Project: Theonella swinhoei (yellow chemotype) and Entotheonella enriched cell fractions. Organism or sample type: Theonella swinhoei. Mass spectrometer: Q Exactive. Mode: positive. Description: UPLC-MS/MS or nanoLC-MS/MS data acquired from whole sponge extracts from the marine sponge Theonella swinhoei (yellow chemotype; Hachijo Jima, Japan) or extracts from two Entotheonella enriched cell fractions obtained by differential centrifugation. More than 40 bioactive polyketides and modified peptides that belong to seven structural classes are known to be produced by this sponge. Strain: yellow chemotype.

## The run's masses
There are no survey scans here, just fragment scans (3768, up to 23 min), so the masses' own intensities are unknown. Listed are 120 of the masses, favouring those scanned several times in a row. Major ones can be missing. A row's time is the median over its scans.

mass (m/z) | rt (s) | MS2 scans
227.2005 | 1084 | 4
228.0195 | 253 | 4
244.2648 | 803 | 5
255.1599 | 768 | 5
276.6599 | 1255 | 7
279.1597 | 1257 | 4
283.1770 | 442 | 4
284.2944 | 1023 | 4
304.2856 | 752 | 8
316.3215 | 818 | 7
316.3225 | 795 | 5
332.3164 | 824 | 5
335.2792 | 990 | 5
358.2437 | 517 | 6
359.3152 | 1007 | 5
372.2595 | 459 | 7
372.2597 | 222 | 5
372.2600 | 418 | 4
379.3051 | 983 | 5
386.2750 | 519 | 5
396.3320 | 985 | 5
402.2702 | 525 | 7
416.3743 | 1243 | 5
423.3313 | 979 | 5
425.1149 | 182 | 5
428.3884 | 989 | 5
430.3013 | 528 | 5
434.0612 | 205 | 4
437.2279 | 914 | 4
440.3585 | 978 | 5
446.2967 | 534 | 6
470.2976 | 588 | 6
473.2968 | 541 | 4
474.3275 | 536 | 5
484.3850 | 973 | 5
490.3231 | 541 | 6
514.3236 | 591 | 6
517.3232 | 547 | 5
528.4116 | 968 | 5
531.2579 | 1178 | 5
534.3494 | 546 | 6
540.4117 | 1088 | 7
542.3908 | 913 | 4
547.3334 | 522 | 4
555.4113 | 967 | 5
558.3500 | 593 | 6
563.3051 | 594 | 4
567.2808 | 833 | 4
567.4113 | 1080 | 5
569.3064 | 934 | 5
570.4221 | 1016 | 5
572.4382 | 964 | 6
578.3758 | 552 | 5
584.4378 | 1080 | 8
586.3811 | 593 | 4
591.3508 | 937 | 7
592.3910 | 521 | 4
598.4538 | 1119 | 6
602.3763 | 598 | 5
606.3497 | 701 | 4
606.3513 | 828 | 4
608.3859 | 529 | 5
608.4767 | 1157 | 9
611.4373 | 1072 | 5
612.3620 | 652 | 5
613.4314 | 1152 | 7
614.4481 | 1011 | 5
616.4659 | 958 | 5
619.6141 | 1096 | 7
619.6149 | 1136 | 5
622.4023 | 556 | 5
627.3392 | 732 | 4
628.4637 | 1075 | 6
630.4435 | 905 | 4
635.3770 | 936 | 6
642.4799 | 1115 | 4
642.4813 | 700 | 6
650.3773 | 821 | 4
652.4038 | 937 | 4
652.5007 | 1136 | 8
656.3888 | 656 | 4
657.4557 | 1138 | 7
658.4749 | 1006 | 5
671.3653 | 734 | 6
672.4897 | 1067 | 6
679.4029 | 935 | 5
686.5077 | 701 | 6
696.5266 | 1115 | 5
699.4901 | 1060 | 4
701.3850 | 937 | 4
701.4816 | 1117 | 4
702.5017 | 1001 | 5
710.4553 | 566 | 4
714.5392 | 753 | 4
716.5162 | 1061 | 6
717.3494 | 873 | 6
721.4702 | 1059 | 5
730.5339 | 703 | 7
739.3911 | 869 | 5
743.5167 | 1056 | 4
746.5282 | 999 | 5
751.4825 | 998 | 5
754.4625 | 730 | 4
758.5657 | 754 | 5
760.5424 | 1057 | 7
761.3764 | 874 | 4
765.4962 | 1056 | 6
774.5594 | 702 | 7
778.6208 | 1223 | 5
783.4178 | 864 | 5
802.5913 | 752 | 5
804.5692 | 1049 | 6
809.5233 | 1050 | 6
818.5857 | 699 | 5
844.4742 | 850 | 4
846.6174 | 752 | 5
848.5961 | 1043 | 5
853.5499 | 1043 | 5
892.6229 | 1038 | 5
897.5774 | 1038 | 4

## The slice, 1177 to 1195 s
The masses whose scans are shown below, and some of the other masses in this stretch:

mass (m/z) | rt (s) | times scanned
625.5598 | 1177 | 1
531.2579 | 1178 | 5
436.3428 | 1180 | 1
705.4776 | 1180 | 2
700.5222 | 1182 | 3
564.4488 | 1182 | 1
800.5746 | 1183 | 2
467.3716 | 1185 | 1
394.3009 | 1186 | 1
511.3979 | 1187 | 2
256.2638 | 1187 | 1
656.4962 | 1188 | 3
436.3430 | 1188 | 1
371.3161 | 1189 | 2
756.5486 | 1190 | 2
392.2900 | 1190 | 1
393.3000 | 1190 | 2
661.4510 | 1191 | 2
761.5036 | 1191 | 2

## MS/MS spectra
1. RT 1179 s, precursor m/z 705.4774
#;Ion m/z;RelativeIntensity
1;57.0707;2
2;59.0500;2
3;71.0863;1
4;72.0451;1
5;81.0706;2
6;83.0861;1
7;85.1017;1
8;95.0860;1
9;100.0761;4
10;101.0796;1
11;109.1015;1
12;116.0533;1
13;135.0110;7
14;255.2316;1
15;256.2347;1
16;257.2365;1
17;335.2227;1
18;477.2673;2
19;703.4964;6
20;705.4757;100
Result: Ion formula probably C35H70NaO12+. Another ion of the same compound would help confirm this.

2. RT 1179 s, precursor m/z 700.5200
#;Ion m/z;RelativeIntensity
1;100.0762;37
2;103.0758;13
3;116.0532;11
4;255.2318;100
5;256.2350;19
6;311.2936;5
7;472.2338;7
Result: Ion formula probably C35H74NO12+. A better scan would help confirm this.
Peak formulas, by exact mass: 255.2318: C16H31O2+; 103.0758: C5H11O2+

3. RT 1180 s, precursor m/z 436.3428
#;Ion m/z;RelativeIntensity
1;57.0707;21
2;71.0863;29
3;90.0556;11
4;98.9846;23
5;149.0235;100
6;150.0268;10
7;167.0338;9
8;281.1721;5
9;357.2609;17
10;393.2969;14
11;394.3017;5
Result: Likely formula C26H42O4 ([M+NH4]+, ion C26H46NO4+).
Peak formulas, by exact mass: 167.0338: C8H7O4+; 149.0235: C8H5O3+; 71.0863: C5H11+; 57.0707: C4H9+

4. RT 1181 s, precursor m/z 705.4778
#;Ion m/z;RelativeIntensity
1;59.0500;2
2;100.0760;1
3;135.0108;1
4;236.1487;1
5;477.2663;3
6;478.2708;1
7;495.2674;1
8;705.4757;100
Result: [M+Na]+ of C35H70O12; a weak lead is CCCCCCCCCCCCCC(=O)OCCOCCOCCOCCOCCOCCOCCOCCOCCOCCOC or something close to it. Another ion of the same compound would help confirm this.
Peak formulas, by exact mass: 705.4757: C35H70NaO12+ (precursor); 477.2663: C21H42NaO10+; 59.0500: C3H7O+

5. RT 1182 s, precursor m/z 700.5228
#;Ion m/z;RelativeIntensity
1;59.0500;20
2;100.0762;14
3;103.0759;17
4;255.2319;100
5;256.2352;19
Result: Comes out with scan 4, and together they fit one molecule, C35H70O12, as [M+Na]+ there and [M+NH4]+ here. [M+NH4]+ of C35H70O12; probably CCCCCCCCCCCCCC(=O)OCCOCCOCCOCCOCCOCCOCCOCCOCCOCCOC or a near isomer.
Peak formulas, by exact mass: 255.2319: C16H31O2+; 103.0759: C5H11O2+; 59.0500: C3H7O+

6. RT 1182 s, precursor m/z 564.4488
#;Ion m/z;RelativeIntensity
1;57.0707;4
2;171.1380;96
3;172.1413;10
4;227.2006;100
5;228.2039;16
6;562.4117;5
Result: [M+NH4]+ of C30H58O8; probably CCCCCCCCCCCC(=O)OCCOCCOCCOCCOCCOC(=O)CCCCCCC or a near isomer. Likely class: Glycerolipids.
Peak formulas, by exact mass: 227.2006: C14H27O2+; 171.1380: C10H19O2+; 57.0707: C4H9+

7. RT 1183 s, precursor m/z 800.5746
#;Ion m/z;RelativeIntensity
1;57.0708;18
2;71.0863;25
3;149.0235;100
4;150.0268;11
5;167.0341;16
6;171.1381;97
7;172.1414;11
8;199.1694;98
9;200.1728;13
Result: Likely formula C40H78O14 ([M+NH4]+, ion C40H82NO14+).
Peak formulas, by exact mass: 199.1694: C12H23O2+; 171.1381: C10H19O2+; 167.0341: C8H7O4+; 149.0235: C8H5O3+; 71.0863: C5H11+; 57.0708: C4H9+
Candidates for C40H78O14 [M+NH4]+, with the chance of each: CCCCCCCCCC(=O)OCCOCCOCCOCCOCCOCCOCCOCCOCCOCCOCCOC(=O)CCCCCCC, p=0.47; CCCCCCCCCCCC(=O)OCCOCCOCCOCCOCCOCCOCCOCCOCCOCCOCCOC(=O)CCCCC, p=0.18; CCCCCCCCCC(=O)OCCOCCOCCOCCOCCOCCOCCOCCOCCOCCOCCOC(=O)C(CC)CCCC, p=0.08; something else, p=0.27

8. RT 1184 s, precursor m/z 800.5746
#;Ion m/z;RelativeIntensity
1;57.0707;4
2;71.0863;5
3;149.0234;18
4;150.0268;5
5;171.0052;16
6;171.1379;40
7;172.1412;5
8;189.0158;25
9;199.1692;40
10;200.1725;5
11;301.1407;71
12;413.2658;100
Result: The ion is C40H82NO14+. A better scan would help confirm this.

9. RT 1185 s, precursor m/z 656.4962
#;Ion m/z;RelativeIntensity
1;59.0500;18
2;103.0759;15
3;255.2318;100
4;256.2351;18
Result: Likely formula C33H66O11 ([M+NH4]+, ion C33H70NO11+).
Peak formulas, by exact mass: 255.2318: C16H31O2+; 103.0759: C5H11O2+; 59.0500: C3H7O+
Candidates for C33H66O11 [M+NH4]+, with the chance of each: CCCCCCCCCCCCCC(=O)OCCOCCOCCOCCOCCOCCOCCOCCOCCOC (in silico), p=0.21; something else, p=0.79

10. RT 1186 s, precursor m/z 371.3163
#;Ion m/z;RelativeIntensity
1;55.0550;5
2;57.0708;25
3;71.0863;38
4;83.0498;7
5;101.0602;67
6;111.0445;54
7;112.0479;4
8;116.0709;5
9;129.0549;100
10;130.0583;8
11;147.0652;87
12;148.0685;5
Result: C22H42O4, seen as [M+H]+. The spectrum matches Di(2-ethylhexyl) adipate, CCCCC(CC)COC(=O)CCCCC(=O)OCC(CC)CCCC (MSI level 2).
Peak formulas, by exact mass: 147.0652: C6H11O4+; 129.0549: C6H9O3+; 111.0445: C6H7O2+; 101.0602: C5H9O2+; 83.0498: C5H7O+; 71.0863: C5H11+; 57.0708: C4H9+ (piece *CCCC); 55.0550: C4H7+

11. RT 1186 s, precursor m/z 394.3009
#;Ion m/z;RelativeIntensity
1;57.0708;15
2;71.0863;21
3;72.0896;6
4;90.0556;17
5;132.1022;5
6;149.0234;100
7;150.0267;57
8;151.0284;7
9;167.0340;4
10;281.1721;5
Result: Ion formula probably C22H42NaO4+. The selected precursor is its M+1 isotope peak.

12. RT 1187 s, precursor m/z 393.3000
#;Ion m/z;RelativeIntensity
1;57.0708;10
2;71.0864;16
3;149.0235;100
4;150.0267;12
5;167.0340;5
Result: Likely formula C22H42O4 ([M+Na]+, ion C22H42NaO4+).

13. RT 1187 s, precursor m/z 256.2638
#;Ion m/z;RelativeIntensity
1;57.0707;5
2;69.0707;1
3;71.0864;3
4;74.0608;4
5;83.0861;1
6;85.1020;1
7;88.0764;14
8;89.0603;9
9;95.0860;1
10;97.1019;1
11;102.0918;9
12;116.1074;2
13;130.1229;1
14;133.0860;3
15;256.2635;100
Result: [M+H]+ of C16H33NO; probably Palmitamide, CCCCCCCCCCCCCCCC(N)=O or a near isomer. Likely class: Fatty Acyls.
Peak formulas, by exact mass: 256.2635: C16H34NO+ (precursor); 130.1229: C7H16NO+ (loss of C9H18); 116.1074: C6H14NO+ (loss of C10H20); 102.0918: C5H12NO+ (loss of C11H22); 97.1019: C7H13+ (loss of C9H21NO); 95.0860: C7H11+; 88.0764: C4H10NO+ (loss of C12H24); 85.1020: C6H13+ (loss of C10H21NO); 83.0861: C6H11+ (loss of C10H23NO); 74.0608: C3H8NO+ (loss of C13H26); 71.0864: C5H11+ (loss of C11H23NO); 69.0707: C5H9+ (loss of C11H25NO); 57.0707: C4H9+ (loss of C12H25NO)

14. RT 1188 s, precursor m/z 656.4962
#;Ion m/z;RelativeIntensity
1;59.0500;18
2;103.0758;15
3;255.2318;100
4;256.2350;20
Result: Likely formula C33H66O11 ([M+NH4]+, ion C33H70NO11+).
Peak formulas, by exact mass: 255.2318: C16H31O2+; 103.0758: C5H11O2+; 59.0500: C3H7O+
Candidates for C33H66O11 [M+NH4]+, with the chance of each: CCCCCCCCCCCCCC(=O)OCCOCCOCCOCCOCCOCCOCCOCCOCCOC (in silico), p=0.21; something else, p=0.79

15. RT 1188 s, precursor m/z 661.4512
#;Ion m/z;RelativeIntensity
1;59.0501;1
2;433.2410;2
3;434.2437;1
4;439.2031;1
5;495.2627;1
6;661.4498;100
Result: Appears at about the same time as scan 9, and the two masses fit one molecule, C33H66O11, as [M+NH4]+ there and [M+Na]+ here. So this ion is probably C33H66NaO11+.
Peak formulas, by exact mass: 661.4498: C33H66NaO11+ (precursor); 433.2410: C19H38NaO9+; 59.0501: C3H7O+

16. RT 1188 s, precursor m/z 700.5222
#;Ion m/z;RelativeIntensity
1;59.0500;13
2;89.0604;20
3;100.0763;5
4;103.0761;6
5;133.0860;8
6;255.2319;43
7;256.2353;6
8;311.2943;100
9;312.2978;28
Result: Elutes with scan 4, and the two masses fit one molecule, C35H70O12, as [M+Na]+ there and [M+NH4]+ here. [M+NH4]+ of C35H70O12; a weak lead is CCCCCCCCCCCCCC(=O)OCCOCCOCCOCCOCCOCCOCCOCCOCCOCCOC or something close to it. A better scan would help confirm this.
Peak formulas, by exact mass: 311.2943: C20H39O2+; 255.2319: C16H31O2+; 103.0761: C5H11O2+; 89.0604: C4H9O2+; 59.0500: C3H7O+

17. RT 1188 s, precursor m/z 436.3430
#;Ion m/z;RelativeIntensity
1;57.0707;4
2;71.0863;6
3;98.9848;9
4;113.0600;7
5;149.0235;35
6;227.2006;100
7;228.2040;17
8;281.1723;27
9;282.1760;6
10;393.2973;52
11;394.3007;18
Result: [M+NH4]+ of C26H42O4; a weak lead is Diisononyl phthalate, CC(C)CCCCCCOC(=O)c1ccccc1C(=O)OCCCCCCC(C)C or something close to it. Likely class: Benzene and substituted derivatives.
Peak formulas, by exact mass: 227.2006: C14H27O2+; 149.0235: C8H5O3+; 113.0600: C6H9O2+; 71.0863: C5H11+; 57.0707: C4H9+
Candidates for C26H42O4 [M+NH4]+, with the chance of each: Diisononyl phthalate, CC(C)CCCCCCOC(=O)c1ccccc1C(=O)OCCCCCCC(C)C, p=0.24; Dinonyl phthalate, CCCCCCCCCOC(=O)c1ccccc1C(=O)OCCCCCCCCC, p=0.06; Octyl decyl phthalate, CCCCCCCCCCOC(=O)c1ccccc1C(=O)OCCCCCCCC, p=0.05; 2-octadecoxycarbonylbenzoic acid, CCCCCCCCCCCCCCCCCCOC(=O)c1ccccc1C(=O)O, p=0.04; 2-(5-ethylhexadecan-6-yloxycarbonyl)benzoic acid, CCCCCCCCCCC(OC(=O)c1ccccc1C(=O)O)C(CC)CCCC, p=0.04; something else, p=0.57

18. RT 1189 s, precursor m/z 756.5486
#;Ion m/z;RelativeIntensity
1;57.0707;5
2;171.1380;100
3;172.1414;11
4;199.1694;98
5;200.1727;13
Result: [M+NH4]+ of C38H74O13; best candidate, uncertain: CCCCCCCCCC(=O)OCCOCCOCCOCCOCCOCCOCCOCCOCCOCCOC(=O)CCCCCCC.
Peak formulas, by exact mass: 199.1694: C12H23O2+; 171.1380: C10H19O2+; 57.0707: C4H9+
Candidates for C38H74O13 [M+NH4]+, with the chance of each: CCCCCCCCCC(=O)OCCOCCOCCOCCOCCOCCOCCOCCOCCOCCOC(=O)CCCCCCC, p=0.52; CCCCCCCCCCCC(=O)OCCOCCOCCOCCOCCOCCOCCOCCOCCOCCOC(=O)CCCCC, p=0.09; CCCCCCCCCC(=O)OCCOCCOCCOCCOCCOCCOCCOCCOCCOCCOC(=O)C(CC)CCCC, p=0.09; something else, p=0.30

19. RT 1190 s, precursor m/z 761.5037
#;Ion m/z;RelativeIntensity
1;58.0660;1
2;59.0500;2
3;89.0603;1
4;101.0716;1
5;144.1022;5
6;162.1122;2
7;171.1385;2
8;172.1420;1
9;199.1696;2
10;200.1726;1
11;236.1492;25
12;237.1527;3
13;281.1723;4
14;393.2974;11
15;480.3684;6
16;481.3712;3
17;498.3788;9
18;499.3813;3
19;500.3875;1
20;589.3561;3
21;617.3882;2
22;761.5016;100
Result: Elutes with scan 18, and together they fit one molecule, C38H74O13, as [M+NH4]+ there and [M+Na]+ here. That would make the ion C38H74NaO13+.

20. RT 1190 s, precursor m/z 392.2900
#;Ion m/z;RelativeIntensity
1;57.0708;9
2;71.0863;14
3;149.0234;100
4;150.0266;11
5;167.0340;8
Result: By mass alone: 71.0863 C5H11+, 57.0708 C4H9+. No formula scored well. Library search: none.

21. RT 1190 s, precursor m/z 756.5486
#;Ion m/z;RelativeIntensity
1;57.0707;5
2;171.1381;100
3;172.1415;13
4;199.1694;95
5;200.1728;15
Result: [M+NH4]+ of C38H74O13; best candidate, uncertain: CCCCCCCCCC(=O)OCCOCCOCCOCCOCCOCCOCCOCCOCCOCCOC(=O)CCCCCCC.
Peak formulas, by exact mass: 199.1694: C12H23O2+; 171.1381: C10H19O2+; 57.0707: C4H9+
Candidates for C38H74O13 [M+NH4]+, with the chance of each: CCCCCCCCCC(=O)OCCOCCOCCOCCOCCOCCOCCOCCOCCOCCOC(=O)CCCCCCC, p=0.52; CCCCCCCCCCCC(=O)OCCOCCOCCOCCOCCOCCOCCOCCOCCOCCOC(=O)CCCCC, p=0.09; CCCCCCCCCC(=O)OCCOCCOCCOCCOCCOCCOCCOCCOCCOCCOC(=O)C(CC)CCCC, p=0.09; something else, p=0.30

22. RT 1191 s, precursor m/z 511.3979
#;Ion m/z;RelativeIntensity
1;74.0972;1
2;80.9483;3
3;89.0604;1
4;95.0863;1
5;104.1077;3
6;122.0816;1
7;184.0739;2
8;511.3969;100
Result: By mass alone: 122.0816 C4H12NO3+, 104.1077 C5H14NO+, 95.0863 C7H11+, 89.0604 C4H9O2+, 74.0972 C4H12N+. Often a marker: 104.1077 (choline), 89.0604 (polyethylene glycol unit); isomers are possible. No formula scored well. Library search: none.

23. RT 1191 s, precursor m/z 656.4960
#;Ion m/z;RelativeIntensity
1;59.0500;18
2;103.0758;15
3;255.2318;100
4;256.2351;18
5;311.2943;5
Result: Likely formula C33H66O11 ([M+NH4]+, ion C33H70NO11+).
Peak formulas, by exact mass: 311.2943: C20H39O2+; 255.2318: C16H31O2+; 103.0758: C5H11O2+; 59.0500: C3H7O+
Candidates for C33H66O11 [M+NH4]+, with the chance of each: CCCCCCCCCCCCCC(=O)OCCOCCOCCOCCOCCOCCOCCOCCOCCOC (in silico), p=0.21; something else, p=0.79

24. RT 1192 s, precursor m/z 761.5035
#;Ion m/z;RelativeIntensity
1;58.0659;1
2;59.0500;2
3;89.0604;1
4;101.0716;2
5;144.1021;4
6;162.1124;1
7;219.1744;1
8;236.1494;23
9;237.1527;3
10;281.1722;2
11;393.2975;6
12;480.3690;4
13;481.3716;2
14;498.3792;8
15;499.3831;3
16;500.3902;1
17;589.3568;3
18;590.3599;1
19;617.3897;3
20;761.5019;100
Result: Elutes with scan 18, and together they fit one molecule, C38H74O13, as [M+NH4]+ there and [M+Na]+ here. So this ion is probably C38H74NaO13+.

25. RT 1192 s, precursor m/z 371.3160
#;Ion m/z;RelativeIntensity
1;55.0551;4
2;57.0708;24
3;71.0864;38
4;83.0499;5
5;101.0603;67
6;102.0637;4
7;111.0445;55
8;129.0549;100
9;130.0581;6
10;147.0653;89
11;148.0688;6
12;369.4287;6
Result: C22H42O4, seen as [M+H]+. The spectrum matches Di(2-ethylhexyl) adipate, CCCCC(CC)COC(=O)CCCCC(=O)OCC(CC)CCCC (MSI level 2). A positional isomer or stereoisomer could give the same spectrum. Class: Fatty Acyls.
Peak formulas, by exact mass: 147.0653: C6H11O4+; 129.0549: C6H9O3+; 111.0445: C6H7O2+; 101.0603: C5H9O2+; 83.0499: C5H7O+; 71.0864: C5H11+; 57.0708: C4H9+ (piece *CCCC); 55.0551: C4H7+

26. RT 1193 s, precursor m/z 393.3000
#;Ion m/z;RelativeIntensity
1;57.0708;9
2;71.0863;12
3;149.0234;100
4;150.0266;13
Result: Likely formula C22H42O4 ([M+Na]+, ion C22H42NaO4+).

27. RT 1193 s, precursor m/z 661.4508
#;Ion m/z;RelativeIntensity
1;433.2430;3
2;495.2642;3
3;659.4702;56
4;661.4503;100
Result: Elutes with scan 9, and the two masses fit one molecule, C33H66O11, as [M+NH4]+ there and [M+Na]+ here. So this ion is probably C33H66NaO11+.

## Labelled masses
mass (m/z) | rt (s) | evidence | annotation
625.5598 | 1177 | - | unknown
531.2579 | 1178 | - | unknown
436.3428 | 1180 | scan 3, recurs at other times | probably C26H42O4 [M+NH4]+ (perhaps background, or a peak's tail)
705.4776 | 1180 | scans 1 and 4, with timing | probably [M+Na]+ of the molecule that gives 700.5222 (C35H70O12), usually a lab contaminant
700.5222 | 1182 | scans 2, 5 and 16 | likely CCCCCCCCCCCCCC(=O)OCCOCCOCCOCCOCCOCCOCCOCCOCCOCCOC or an isomer, C35H70O12 [M+NH4]+, usually a lab contaminant
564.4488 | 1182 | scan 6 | likely CCCCCCCCCCCC(=O)OCCOCCOCCOCCOCCOC(=O)CCCCCCC or an isomer, C30H58O8 [M+NH4]+, usually a lab contaminant
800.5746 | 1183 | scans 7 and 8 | probably C40H78O14 [M+NH4]+
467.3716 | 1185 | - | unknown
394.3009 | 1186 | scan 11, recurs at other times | perhaps an isotope peak of C22H42NaO4+ (perhaps background, or a peak's tail)
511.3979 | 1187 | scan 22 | unknown
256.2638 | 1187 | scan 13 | likely Palmitamide or an isomer, C16H33NO [M+H]+, usually a lab contaminant
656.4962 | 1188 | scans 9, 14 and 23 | probably C33H66O11 [M+NH4]+, in a PEG-type series, so probably a contaminant
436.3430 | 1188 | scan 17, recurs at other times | tentatively Diisononyl phthalate or an isomer, C26H42O4 [M+NH4]+, usually a lab contaminant (perhaps background, or a peak's tail)
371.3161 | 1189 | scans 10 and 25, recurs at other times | putatively Di(2-ethylhexyl) adipate, C22H42O4 [M+H]+, usually a lab contaminant (perhaps background, or a peak's tail)
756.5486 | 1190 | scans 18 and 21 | tentatively CCCCCCCCCC(=O)OCCOCCOCCOCCOCCOCCOCCOCCOCCOCCOC(=O)CCCCCCC, C38H74O13 [M+NH4]+, usually a lab contaminant
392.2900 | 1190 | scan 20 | unknown
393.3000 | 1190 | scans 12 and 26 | probably C22H42O4 [M+Na]+
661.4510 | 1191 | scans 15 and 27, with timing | probably [M+Na]+ of the molecule that gives 656.4962 (C33H66O11), in a PEG-type series, so probably a contaminant
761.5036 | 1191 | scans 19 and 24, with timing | probably [M+Na]+ of the molecule that gives 756.5486 (C38H74O13), usually a lab contaminant

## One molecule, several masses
- At 1182 s, 2 masses probably come from one molecule, likely CCCCCCCCCCCCCC(=O)OCCOCCOCCOCCOCCOCCOCCOCCOCCOCCOC or an isomer (C35H70O12), usually a lab contaminant: 700.5222 [M+NH4]+ and 705.4776 [M+Na]+.
- At 1188 s, 2 masses probably come from one molecule, C33H66O11, in a PEG-type series, so probably a contaminant: 656.4962 [M+NH4]+ and 661.4510 [M+Na]+.
- At 1190 s, 2 masses probably come from one molecule, tentatively CCCCCCCCCC(=O)OCCOCCOCCOCCOCCOCCOCCOCCOCCOCCOC(=O)CCCCCCC (C38H74O13), usually a lab contaminant: 756.5486 [M+NH4]+ and 761.5036 [M+Na]+.